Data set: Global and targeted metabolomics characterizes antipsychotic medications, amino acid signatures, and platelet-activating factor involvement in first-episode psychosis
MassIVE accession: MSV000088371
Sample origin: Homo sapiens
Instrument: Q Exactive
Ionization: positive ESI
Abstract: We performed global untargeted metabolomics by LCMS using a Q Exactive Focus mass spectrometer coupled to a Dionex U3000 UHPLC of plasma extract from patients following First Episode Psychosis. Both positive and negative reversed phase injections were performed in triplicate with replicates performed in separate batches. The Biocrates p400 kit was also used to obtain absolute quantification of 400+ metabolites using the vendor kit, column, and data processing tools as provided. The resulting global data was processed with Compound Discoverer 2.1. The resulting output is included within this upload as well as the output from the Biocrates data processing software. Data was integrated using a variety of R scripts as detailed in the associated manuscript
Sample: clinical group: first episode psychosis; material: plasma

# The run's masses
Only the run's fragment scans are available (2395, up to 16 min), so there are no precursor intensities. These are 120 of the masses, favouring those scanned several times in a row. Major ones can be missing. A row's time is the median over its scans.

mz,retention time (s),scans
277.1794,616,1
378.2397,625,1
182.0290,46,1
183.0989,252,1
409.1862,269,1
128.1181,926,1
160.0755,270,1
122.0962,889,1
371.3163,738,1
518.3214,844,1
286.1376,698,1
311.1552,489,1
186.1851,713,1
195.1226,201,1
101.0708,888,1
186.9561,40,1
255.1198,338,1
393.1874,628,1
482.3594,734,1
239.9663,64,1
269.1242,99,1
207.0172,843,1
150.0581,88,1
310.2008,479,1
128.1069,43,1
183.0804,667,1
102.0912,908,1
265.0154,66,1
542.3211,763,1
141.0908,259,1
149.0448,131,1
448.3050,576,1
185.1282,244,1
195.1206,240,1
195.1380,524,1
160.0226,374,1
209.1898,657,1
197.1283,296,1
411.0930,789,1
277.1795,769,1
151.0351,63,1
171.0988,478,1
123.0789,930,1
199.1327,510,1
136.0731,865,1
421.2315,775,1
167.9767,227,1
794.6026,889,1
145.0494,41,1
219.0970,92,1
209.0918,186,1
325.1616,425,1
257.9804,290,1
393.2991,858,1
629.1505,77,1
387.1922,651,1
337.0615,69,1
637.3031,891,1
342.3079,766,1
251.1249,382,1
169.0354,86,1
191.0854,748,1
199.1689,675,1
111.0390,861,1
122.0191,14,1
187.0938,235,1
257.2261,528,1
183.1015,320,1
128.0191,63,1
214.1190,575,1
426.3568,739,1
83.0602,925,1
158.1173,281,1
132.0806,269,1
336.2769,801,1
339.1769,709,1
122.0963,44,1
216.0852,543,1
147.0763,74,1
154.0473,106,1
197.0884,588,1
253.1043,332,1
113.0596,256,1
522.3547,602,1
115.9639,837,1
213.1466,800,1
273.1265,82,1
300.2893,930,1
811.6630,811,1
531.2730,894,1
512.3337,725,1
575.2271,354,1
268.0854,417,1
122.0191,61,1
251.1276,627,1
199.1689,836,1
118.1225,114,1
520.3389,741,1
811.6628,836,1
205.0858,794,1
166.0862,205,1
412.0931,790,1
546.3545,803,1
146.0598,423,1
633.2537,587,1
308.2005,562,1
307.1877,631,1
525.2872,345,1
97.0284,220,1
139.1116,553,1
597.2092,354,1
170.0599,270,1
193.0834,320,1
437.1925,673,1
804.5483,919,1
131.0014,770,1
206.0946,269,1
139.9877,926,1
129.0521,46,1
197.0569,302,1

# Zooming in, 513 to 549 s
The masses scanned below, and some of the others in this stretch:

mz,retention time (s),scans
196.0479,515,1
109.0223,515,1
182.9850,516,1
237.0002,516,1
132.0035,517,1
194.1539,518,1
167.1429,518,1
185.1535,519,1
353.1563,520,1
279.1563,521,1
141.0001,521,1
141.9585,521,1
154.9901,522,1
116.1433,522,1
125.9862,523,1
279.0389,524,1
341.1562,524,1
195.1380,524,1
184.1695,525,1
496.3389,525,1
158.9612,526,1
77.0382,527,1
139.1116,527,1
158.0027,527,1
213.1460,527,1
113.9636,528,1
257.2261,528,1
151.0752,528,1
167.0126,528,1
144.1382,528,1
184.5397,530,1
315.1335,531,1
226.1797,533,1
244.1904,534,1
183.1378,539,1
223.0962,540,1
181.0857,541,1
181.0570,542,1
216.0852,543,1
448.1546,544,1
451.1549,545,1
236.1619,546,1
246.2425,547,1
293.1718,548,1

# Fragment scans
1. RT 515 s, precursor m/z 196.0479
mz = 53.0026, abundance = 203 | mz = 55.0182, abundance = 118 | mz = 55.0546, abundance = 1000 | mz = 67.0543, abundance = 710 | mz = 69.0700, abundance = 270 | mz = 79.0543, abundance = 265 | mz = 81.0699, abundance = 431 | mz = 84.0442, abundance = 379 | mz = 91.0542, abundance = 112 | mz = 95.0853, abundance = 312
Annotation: Candidate ion formulas, none certain: C6H11KN3O2+, score 0.13. Low-mass fragments fit 91.0542 C7H7+, 84.0442 C4H6NO+, 55.0182 C3H3O+.

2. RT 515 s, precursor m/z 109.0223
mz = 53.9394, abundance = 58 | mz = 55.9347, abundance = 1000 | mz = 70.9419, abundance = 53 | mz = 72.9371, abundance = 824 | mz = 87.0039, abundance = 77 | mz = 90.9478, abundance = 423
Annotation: Reads as inorganic or metal-containing ion.

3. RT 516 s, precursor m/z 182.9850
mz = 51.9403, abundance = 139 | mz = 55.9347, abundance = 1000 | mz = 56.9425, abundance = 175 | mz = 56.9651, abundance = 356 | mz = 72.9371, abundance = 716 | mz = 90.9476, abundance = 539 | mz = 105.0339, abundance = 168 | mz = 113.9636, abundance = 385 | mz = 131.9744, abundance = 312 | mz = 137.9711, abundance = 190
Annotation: Reads as inorganic or metal-containing ion.

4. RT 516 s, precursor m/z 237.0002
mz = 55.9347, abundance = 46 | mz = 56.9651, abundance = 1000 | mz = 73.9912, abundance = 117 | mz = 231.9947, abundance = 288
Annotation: Likely calcium adduct ion: CaC8H9N2O2S+.

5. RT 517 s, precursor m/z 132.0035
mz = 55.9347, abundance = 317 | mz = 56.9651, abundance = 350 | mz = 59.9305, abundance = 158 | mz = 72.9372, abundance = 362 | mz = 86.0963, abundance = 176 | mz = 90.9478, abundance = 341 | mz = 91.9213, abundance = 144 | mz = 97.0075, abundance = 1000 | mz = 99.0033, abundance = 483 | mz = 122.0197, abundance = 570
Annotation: Reads as inorganic or metal-containing ion. This scan alone may not settle the call.

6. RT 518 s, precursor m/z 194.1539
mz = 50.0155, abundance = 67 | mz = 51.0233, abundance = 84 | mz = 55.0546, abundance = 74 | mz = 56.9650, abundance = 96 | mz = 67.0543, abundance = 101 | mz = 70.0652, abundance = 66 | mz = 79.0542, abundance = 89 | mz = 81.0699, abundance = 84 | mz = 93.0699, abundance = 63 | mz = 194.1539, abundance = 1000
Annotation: Tentative composition C12H20NO+.
Annotated peaks: m/z 50.0155 C4H2+•; m/z 51.0233 C4H3+ (C8H17NO lost); m/z 55.0546 C4H7+ (C8H13NO lost); m/z 67.0543 C5H7+ (C7H13NO lost); m/z 70.0652 C4H8N+ (C8H12O lost); m/z 79.0542 C6H7+ (C6H13NO lost); m/z 81.0699 C6H9+ (C6H11NO lost); m/z 93.0699 C7H9+ (C5H11NO lost); m/z 194.1539 C12H20NO+ (precursor)

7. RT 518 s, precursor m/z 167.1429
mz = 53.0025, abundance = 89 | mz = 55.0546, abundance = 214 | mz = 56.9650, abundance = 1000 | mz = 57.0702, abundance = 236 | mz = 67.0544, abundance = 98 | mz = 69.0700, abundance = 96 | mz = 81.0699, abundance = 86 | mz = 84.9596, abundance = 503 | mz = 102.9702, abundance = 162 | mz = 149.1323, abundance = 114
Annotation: The ion is C11H19O+. This ion alone may not settle the call. Much of the strong signal is not assigned to this ion.

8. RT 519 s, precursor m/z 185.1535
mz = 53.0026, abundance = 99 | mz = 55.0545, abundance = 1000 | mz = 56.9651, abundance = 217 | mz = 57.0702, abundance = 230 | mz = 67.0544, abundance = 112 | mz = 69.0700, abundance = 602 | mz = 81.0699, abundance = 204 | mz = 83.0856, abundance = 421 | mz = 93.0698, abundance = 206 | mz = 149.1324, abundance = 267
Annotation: The ion is C11H21O2+. Class: Lactones.
Annotated peaks: m/z 53.0026 C3HO+; m/z 55.0545 C4H7+ (C7H14O2 lost); m/z 57.0702 C4H9+ (C7H12O2 lost); m/z 67.0544 C5H7+ (C6H14O2 lost); m/z 69.0700 C5H9+ (C6H12O2 lost); m/z 81.0699 C6H9+ (C5H12O2 lost); m/z 83.0856 C6H11+ (C5H10O2 lost); m/z 93.0698 C7H9+; m/z 149.1324 C11H17+ (2 H2O lost)

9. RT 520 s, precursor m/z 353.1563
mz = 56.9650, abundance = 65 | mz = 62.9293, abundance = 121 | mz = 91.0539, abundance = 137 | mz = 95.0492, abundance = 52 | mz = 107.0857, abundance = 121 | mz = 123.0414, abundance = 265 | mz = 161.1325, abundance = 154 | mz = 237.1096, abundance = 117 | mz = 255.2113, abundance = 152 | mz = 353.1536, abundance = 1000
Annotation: Low-mass fragments fit 161.1325 C12H17+, 107.0857 C8H11+, 95.0492 C6H7O+, 91.0539 C7H7+.

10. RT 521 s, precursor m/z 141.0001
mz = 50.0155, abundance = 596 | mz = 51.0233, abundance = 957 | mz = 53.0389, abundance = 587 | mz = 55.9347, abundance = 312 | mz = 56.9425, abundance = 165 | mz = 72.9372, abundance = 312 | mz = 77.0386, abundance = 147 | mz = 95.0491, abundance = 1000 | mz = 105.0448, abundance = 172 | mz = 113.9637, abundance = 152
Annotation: The ion is C6H5O2S+. Class: Benzene and substituted derivatives.
Annotated peaks: m/z 50.0155 C4H2+•; m/z 51.0233 C4H3+ (C2H2O2S lost); m/z 53.0389 C4H5+ (C2O2S lost); m/z 77.0386 C6H5+ (O2S lost)

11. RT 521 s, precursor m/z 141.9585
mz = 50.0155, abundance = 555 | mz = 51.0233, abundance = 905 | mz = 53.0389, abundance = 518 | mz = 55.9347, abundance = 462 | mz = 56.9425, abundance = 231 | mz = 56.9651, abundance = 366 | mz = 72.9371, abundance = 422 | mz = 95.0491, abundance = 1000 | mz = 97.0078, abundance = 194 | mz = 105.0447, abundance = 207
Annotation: Likely iron adduct ion: FeC3H4NO2+.

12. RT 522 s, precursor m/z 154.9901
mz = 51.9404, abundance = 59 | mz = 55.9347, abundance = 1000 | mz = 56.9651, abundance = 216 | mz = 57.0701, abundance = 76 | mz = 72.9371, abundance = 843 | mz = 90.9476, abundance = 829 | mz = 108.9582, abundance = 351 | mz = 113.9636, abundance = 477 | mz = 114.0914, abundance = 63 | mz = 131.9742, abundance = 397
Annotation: Reads as inorganic or metal-containing ion.

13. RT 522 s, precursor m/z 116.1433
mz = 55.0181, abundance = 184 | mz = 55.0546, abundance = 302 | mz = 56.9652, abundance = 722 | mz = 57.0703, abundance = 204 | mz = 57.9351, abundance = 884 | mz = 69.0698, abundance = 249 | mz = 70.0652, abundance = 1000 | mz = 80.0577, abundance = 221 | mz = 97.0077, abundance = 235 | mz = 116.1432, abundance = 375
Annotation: Neutral losses: C3H9N to 57.0703. Low-mass fragments fit 57.0703 C4H9+.

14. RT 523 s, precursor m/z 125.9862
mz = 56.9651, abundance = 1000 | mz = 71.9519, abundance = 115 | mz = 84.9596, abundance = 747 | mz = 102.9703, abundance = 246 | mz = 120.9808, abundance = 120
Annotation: Reads as inorganic or metal-containing ion.

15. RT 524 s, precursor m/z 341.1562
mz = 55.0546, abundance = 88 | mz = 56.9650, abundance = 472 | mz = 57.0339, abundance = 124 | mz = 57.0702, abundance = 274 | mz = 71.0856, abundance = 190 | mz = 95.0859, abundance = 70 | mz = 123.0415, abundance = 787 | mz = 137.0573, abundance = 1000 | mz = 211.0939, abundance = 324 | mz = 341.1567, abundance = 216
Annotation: Tentative composition C15H26NaO7+.
Annotated peaks: m/z 55.0546 C4H7+; m/z 57.0339 C3H5O+; m/z 57.0702 C4H9+; m/z 71.0856 C5H11+; m/z 95.0859 C7H11+; m/z 123.0415 C5H8NaO2+; m/z 137.0573 C6H10NaO2+; m/z 211.0939 C9H16NaO4+ (C6H10O3 lost); m/z 341.1567 C15H26NaO7+ (precursor)

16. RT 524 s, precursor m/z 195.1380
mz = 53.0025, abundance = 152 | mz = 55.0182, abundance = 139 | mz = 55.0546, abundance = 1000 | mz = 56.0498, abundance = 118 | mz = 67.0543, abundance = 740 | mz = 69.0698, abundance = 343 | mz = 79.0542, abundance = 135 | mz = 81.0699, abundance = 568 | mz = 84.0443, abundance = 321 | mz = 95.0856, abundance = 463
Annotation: Low-mass fragments fit 95.0856 C7H11+, 81.0699 C6H9+, 79.0542 C6H7+, 69.0698 C5H9+, 67.0543 C5H7+, 55.0546 C4H7+, 55.0182 C3H3O+.

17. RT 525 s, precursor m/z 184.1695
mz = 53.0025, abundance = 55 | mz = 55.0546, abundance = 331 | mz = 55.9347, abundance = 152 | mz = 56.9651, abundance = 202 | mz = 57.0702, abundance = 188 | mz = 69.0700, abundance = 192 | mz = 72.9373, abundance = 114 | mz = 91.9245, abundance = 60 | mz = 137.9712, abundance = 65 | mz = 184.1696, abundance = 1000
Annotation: Tentative composition C11H22NO+.
Annotated peaks: m/z 53.0025 C3HO+; m/z 55.0546 C4H7+ (C7H15NO lost); m/z 57.0702 C4H9+ (C7H13NO lost); m/z 69.0700 C5H9+ (C6H13NO lost); m/z 184.1696 C11H22NO+ (precursor)

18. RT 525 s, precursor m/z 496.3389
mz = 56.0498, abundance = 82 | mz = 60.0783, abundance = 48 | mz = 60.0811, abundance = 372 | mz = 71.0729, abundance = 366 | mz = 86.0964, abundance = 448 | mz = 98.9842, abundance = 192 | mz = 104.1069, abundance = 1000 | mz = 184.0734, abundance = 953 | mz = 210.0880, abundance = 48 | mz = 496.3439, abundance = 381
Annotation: Level 3: LPC 16:0 | C24H50NO7P | [M+H]+. The spectrum gives chain length, not branching or attachment site.
Annotated peaks: m/z 56.0498 C3H6N+; m/z 60.0811 C3H10N+; m/z 86.0964 C5H12N+; m/z 98.9842 H4O4P+; m/z 104.1069 C5H14NO+; m/z 184.0734 C5H15NO4P+; m/z 210.0880 C7H17NO4P+; m/z 496.3439 C24H51NO7P+ (precursor)

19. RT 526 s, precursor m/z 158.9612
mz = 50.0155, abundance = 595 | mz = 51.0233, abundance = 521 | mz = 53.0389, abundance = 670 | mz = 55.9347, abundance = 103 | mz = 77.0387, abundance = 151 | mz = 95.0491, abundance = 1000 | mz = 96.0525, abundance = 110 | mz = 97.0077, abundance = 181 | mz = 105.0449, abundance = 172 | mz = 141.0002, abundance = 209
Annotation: Unassigned.

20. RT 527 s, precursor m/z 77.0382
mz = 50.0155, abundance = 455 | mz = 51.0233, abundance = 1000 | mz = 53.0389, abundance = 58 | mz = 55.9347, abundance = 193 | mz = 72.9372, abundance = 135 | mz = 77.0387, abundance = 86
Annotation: Tentative composition C6H5+.
Annotated peaks: m/z 50.0155 C4H2+•; m/z 51.0233 C4H3+ (C2H2 lost); m/z 77.0387 C6H5+ (precursor)
Candidates for C6H6O [M+H-H2O]+, with the chance of each: Phenol, Oc1ccccc1, p=0.40; none of these, p=0.60

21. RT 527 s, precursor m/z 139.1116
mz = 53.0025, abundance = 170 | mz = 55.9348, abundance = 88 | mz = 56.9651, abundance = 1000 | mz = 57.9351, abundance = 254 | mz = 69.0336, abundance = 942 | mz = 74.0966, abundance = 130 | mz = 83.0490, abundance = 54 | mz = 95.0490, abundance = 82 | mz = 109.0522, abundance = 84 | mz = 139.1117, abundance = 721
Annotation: The ion is C9H15O+.

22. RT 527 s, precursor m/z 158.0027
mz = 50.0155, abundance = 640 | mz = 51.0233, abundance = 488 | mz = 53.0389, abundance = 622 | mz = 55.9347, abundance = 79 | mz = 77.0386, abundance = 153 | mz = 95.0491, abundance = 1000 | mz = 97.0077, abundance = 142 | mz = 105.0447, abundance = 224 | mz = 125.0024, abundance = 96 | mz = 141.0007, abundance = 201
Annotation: Low-mass fragments fit 51.0233 C4H3+.

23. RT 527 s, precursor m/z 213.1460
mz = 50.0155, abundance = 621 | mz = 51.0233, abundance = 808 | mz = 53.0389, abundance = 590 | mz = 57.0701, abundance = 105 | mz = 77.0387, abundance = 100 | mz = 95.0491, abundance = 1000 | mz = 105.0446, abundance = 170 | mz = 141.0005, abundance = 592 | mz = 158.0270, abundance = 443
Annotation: Low-mass fragments fit 57.0701 C4H9+.

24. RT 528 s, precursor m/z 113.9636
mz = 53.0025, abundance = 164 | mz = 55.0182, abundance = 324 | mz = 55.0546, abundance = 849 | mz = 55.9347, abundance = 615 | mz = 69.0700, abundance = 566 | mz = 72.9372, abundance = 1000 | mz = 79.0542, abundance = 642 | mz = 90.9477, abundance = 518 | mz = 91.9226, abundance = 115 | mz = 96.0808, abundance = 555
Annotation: Likely iron adduct ion: FeC2H4NO+.

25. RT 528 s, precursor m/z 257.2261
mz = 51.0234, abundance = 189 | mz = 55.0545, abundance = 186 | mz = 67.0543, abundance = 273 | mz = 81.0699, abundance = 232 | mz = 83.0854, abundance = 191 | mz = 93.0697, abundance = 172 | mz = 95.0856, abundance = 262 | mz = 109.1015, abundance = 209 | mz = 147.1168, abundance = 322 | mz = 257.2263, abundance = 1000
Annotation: The ion is C19H29+. Class: Steroids and steroid derivatives.
Annotated peaks: m/z 51.0234 C4H3+; m/z 55.0545 C4H7+; m/z 67.0543 C5H7+ (C14H22 lost); m/z 81.0699 C6H9+ (C13H20 lost); m/z 83.0854 C6H11+ (C13H18 lost); m/z 93.0697 C7H9+ (C12H20 lost); m/z 95.0856 C7H11+ (C12H18 lost); m/z 109.1015 C8H13+ (C11H16 lost); m/z 147.1168 C11H15+ (C8H14 lost); m/z 257.2263 C19H29+ (precursor)
Candidates, with the chance of each: Androstane-3,17-diol, CC12CCC3C(CCC4CC(O)CCC43C)C1CCC2O as [M+H-2H2O]+, p=0.20; CC12C=CCC1C1CC=C3CCCCC3(C)C1CC2 as [M+H]+, p=0.12; Androstenol, CC12C=CCC1C1CCC3CC(O)CCC3(C)C1CC2 as [M+H-H2O]+, p=0.09; CC12CCCC=C1CCC1C2CCC2(C)C(O)CCC12 as [M+H-H2O]+, p=0.06; CC12CCCC1C1C(O)C=C3CCCCC3(C)C1CC2 as [M+H-H2O]+, p=0.05; none of these, p=0.48

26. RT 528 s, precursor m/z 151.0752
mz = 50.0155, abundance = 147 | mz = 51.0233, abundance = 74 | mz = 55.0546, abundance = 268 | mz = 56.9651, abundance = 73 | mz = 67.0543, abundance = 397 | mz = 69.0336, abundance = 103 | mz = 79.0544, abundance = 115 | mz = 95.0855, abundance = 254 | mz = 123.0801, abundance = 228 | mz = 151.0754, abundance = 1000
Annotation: The ion is C9H11O2+.
Annotated peaks: m/z 50.0155 C4H2+•; m/z 51.0233 C4H3+ (C5H8O2 lost); m/z 55.0546 C4H7+ (C5H4O2 lost); m/z 67.0543 C5H7+ (C4H4O2 lost); m/z 69.0336 C4H5O+ (C5H6O lost); m/z 79.0544 C6H7+ (C3H4O2 lost); m/z 95.0855 C7H11+ (C2O2 lost); m/z 123.0801 C8H11O+ (CO lost); m/z 151.0754 C9H11O2+ (precursor)

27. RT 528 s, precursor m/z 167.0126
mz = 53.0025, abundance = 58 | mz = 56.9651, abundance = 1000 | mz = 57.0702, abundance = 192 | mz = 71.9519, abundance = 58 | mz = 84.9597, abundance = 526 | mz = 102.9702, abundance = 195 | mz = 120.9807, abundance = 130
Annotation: Reads as inorganic or metal-containing ion.

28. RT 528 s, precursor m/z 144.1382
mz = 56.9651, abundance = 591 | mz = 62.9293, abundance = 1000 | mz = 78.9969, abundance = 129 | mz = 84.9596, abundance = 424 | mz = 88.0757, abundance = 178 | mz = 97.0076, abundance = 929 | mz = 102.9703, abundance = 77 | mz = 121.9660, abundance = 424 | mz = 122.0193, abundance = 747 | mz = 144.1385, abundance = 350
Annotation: Ion C8H18NO+, likely [M+H]+ of C8H17NO; structure open. Much of the strong signal is not assigned to this ion.

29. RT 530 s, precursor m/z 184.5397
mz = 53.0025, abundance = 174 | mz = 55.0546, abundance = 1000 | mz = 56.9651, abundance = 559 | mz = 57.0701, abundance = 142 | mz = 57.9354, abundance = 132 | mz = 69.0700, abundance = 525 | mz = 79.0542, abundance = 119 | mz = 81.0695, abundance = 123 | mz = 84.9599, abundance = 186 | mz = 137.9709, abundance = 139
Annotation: No confident match or formula.

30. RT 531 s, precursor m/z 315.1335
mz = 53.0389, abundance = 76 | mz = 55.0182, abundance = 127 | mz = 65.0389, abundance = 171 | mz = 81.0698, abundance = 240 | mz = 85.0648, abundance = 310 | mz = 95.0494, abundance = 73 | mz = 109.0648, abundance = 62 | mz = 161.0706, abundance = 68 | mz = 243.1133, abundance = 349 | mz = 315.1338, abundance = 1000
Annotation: The ion is C17H19N2O4+.
Annotated peaks: m/z 53.0389 C4H5+; m/z 55.0182 C3H3O+; m/z 65.0389 C5H5+; m/z 81.0698 C6H9+; m/z 85.0648 C5H9O+; m/z 95.0494 C6H7O+; m/z 109.0648 C7H9O+; m/z 161.0706 C9H9N2O+ (C8H10O3 lost); m/z 243.1133 C14H15N2O2+ (C3H4O2 lost); m/z 315.1338 C17H19N2O4+ (precursor)

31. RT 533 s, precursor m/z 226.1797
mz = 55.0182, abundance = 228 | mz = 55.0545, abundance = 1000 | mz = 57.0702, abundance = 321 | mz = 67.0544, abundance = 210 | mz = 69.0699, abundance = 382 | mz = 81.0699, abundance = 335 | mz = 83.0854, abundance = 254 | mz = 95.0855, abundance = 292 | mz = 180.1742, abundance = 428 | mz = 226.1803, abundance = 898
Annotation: The ion is C13H24NO2+.
Annotated peaks: m/z 55.0182 C3H3O+ (C10H21NO lost); m/z 55.0545 C4H7+ (C9H17NO2 lost); m/z 57.0702 C4H9+ (C9H15NO2 lost); m/z 67.0544 C5H7+ (C8H17NO2 lost); m/z 69.0699 C5H9+ (C8H15NO2 lost); m/z 81.0699 C6H9+ (C7H15NO2 lost); m/z 83.0854 C6H11+ (C7H13NO2 lost); m/z 95.0855 C7H11+ (C6H13NO2 lost); m/z 180.1742 C12H22N+ (CH2O2 lost); m/z 226.1803 C13H24NO2+ (precursor)

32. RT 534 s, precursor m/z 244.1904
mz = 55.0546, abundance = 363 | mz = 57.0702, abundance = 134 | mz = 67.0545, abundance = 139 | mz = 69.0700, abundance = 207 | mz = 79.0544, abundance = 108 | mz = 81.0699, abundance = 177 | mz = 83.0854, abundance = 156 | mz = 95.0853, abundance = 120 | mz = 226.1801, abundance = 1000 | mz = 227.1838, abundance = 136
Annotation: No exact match. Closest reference: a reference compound, CCCC(C)CC(CN)CC(=O)O ([M+H]+ 188.1645), shifted by +56.0262 (+C3H4O). So [M+H]+ of C13H25NO3. The scaffold is a hypothesis.
Annotated peaks: m/z 55.0546 C4H7+ (C9H19NO3 lost); m/z 57.0702 C4H9+ (C9H17NO3 lost); m/z 67.0545 C5H7+ (C8H19NO3 lost); m/z 69.0700 C5H9+ (C8H17NO3 lost); m/z 79.0544 C6H7+; m/z 81.0699 C6H9+ (C7H17NO3 lost); m/z 83.0854 C6H11+ (C7H15NO3 lost); m/z 95.0853 C7H11+ (C6H15NO3 lost); m/z 226.1801 C13H24NO2+ (H2O lost)

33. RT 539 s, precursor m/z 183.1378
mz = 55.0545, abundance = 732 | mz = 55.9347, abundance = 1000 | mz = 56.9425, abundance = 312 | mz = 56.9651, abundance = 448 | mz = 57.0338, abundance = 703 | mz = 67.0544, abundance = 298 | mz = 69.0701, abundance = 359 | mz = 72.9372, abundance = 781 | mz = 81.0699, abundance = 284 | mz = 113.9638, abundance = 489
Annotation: Tentative composition C11H19O2+. Much of the strong signal is not assigned to this ion.

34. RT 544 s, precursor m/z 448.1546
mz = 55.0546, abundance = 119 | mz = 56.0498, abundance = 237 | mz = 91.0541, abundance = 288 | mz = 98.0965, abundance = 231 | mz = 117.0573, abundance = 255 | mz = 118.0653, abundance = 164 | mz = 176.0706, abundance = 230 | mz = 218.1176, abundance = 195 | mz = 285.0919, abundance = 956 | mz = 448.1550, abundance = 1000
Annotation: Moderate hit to Aripiprazole, O=C1CCc2ccc(OCCCCN3CCN(c4cccc(Cl)c4Cl)CC3)cc2N1; C23H27Cl2N3O2 as [M+H]+. The formula is firmer than the structure. Belongs to Organoheterocyclic compounds > Diazinanes.
Annotated peaks: m/z 55.0546 C4H7+; m/z 56.0498 C3H6N+; m/z 91.0541 C7H7+; m/z 98.0965 C6H12N+; m/z 117.0573 C8H7N+•; m/z 118.0653 C8H8N+; m/z 176.0706 C10H10NO2+; m/z 218.1176 C13H16NO2+; m/z 285.0919 C14H19Cl2N2+ (C9H9NO2 lost); m/z 448.1550 C23H28Cl2N3O2+ (precursor)

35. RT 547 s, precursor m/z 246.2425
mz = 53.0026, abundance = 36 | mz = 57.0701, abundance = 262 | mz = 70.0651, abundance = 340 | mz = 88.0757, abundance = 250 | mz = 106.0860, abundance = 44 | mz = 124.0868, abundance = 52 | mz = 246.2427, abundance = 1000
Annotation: The ion is C14H32NO2+.
Annotated peaks: m/z 57.0701 C4H9+ (C10H23NO2 lost); m/z 246.2427 C14H32NO2+ (precursor)

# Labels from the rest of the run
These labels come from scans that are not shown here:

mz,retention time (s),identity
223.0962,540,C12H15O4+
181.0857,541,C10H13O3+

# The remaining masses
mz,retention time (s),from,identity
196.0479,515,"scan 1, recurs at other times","unknown (perhaps background, or a peak's tail)"
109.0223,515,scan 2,probably an inorganic or metal-containing ion
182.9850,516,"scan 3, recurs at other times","probably an inorganic or metal-containing ion (perhaps background, or a peak's tail)"
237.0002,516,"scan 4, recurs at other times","probably a calcium adduct ion (perhaps background, or a peak's tail)"
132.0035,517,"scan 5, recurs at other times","probably an inorganic or metal-containing ion (perhaps background, or a peak's tail)"
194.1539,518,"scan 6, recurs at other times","tentatively C12H20NO+ (perhaps background, or a peak's tail)"
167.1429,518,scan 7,probably C11H19O+ (the spectrum may be mixed)
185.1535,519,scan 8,C11H21O2+
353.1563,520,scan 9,unknown
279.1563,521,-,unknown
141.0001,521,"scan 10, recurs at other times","C6H5O2S+ (perhaps background, or a peak's tail)"
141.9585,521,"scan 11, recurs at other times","probably an iron adduct ion (perhaps background, or a peak's tail)"
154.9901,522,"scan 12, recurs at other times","probably an inorganic or metal-containing ion (perhaps background, or a peak's tail)"
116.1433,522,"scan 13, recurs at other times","unknown (perhaps background, or a peak's tail)"
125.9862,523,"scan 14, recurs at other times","probably an inorganic or metal-containing ion (perhaps background, or a peak's tail)"
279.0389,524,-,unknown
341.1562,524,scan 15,tentatively C15H26NaO7+
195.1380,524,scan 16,unknown
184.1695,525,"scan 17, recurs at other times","tentatively C11H22NO+ (perhaps background, or a peak's tail)"
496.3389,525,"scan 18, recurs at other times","LPC 16:0, C24H50NO7P [M+H]+ (perhaps background, or a peak's tail)"
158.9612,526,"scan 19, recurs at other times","unknown (perhaps background, or a peak's tail)"
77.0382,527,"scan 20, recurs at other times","tentatively C6H5+ (perhaps background, or a peak's tail)"
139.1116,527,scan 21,probably C9H15O+
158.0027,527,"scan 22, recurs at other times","unknown (perhaps background, or a peak's tail)"
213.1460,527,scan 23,unknown
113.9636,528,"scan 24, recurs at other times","probably an iron adduct ion (perhaps background, or a peak's tail)"
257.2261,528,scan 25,C19H29+
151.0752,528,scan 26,C9H11O2+
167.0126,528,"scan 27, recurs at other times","probably an inorganic or metal-containing ion (perhaps background, or a peak's tail)"
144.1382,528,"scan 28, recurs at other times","probably C8H17NO [M+H]+ (the spectrum may be mixed) (perhaps background, or a peak's tail)"
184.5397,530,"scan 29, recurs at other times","unknown (perhaps background, or a peak's tail)"
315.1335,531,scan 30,C17H19N2O4+
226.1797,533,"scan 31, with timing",probably [M+H-H2O]+ of the molecule that gives 244.1904 (C13H25NO3)
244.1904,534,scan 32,probably C13H25NO3 [M+H]+
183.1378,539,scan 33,tentatively C11H19O2+ (the spectrum may be mixed)
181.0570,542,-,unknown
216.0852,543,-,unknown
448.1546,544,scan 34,"tentatively Aripiprazole or an isomer, C23H27Cl2N3O2 [M+H]+"
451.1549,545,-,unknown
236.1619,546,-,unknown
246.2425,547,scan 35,C14H32NO2+
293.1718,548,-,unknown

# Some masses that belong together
- At 534 s, 2 masses probably come from one molecule, C13H25NO3: 244.1904 [M+H]+ and 226.1797 [M+H-H2O]+.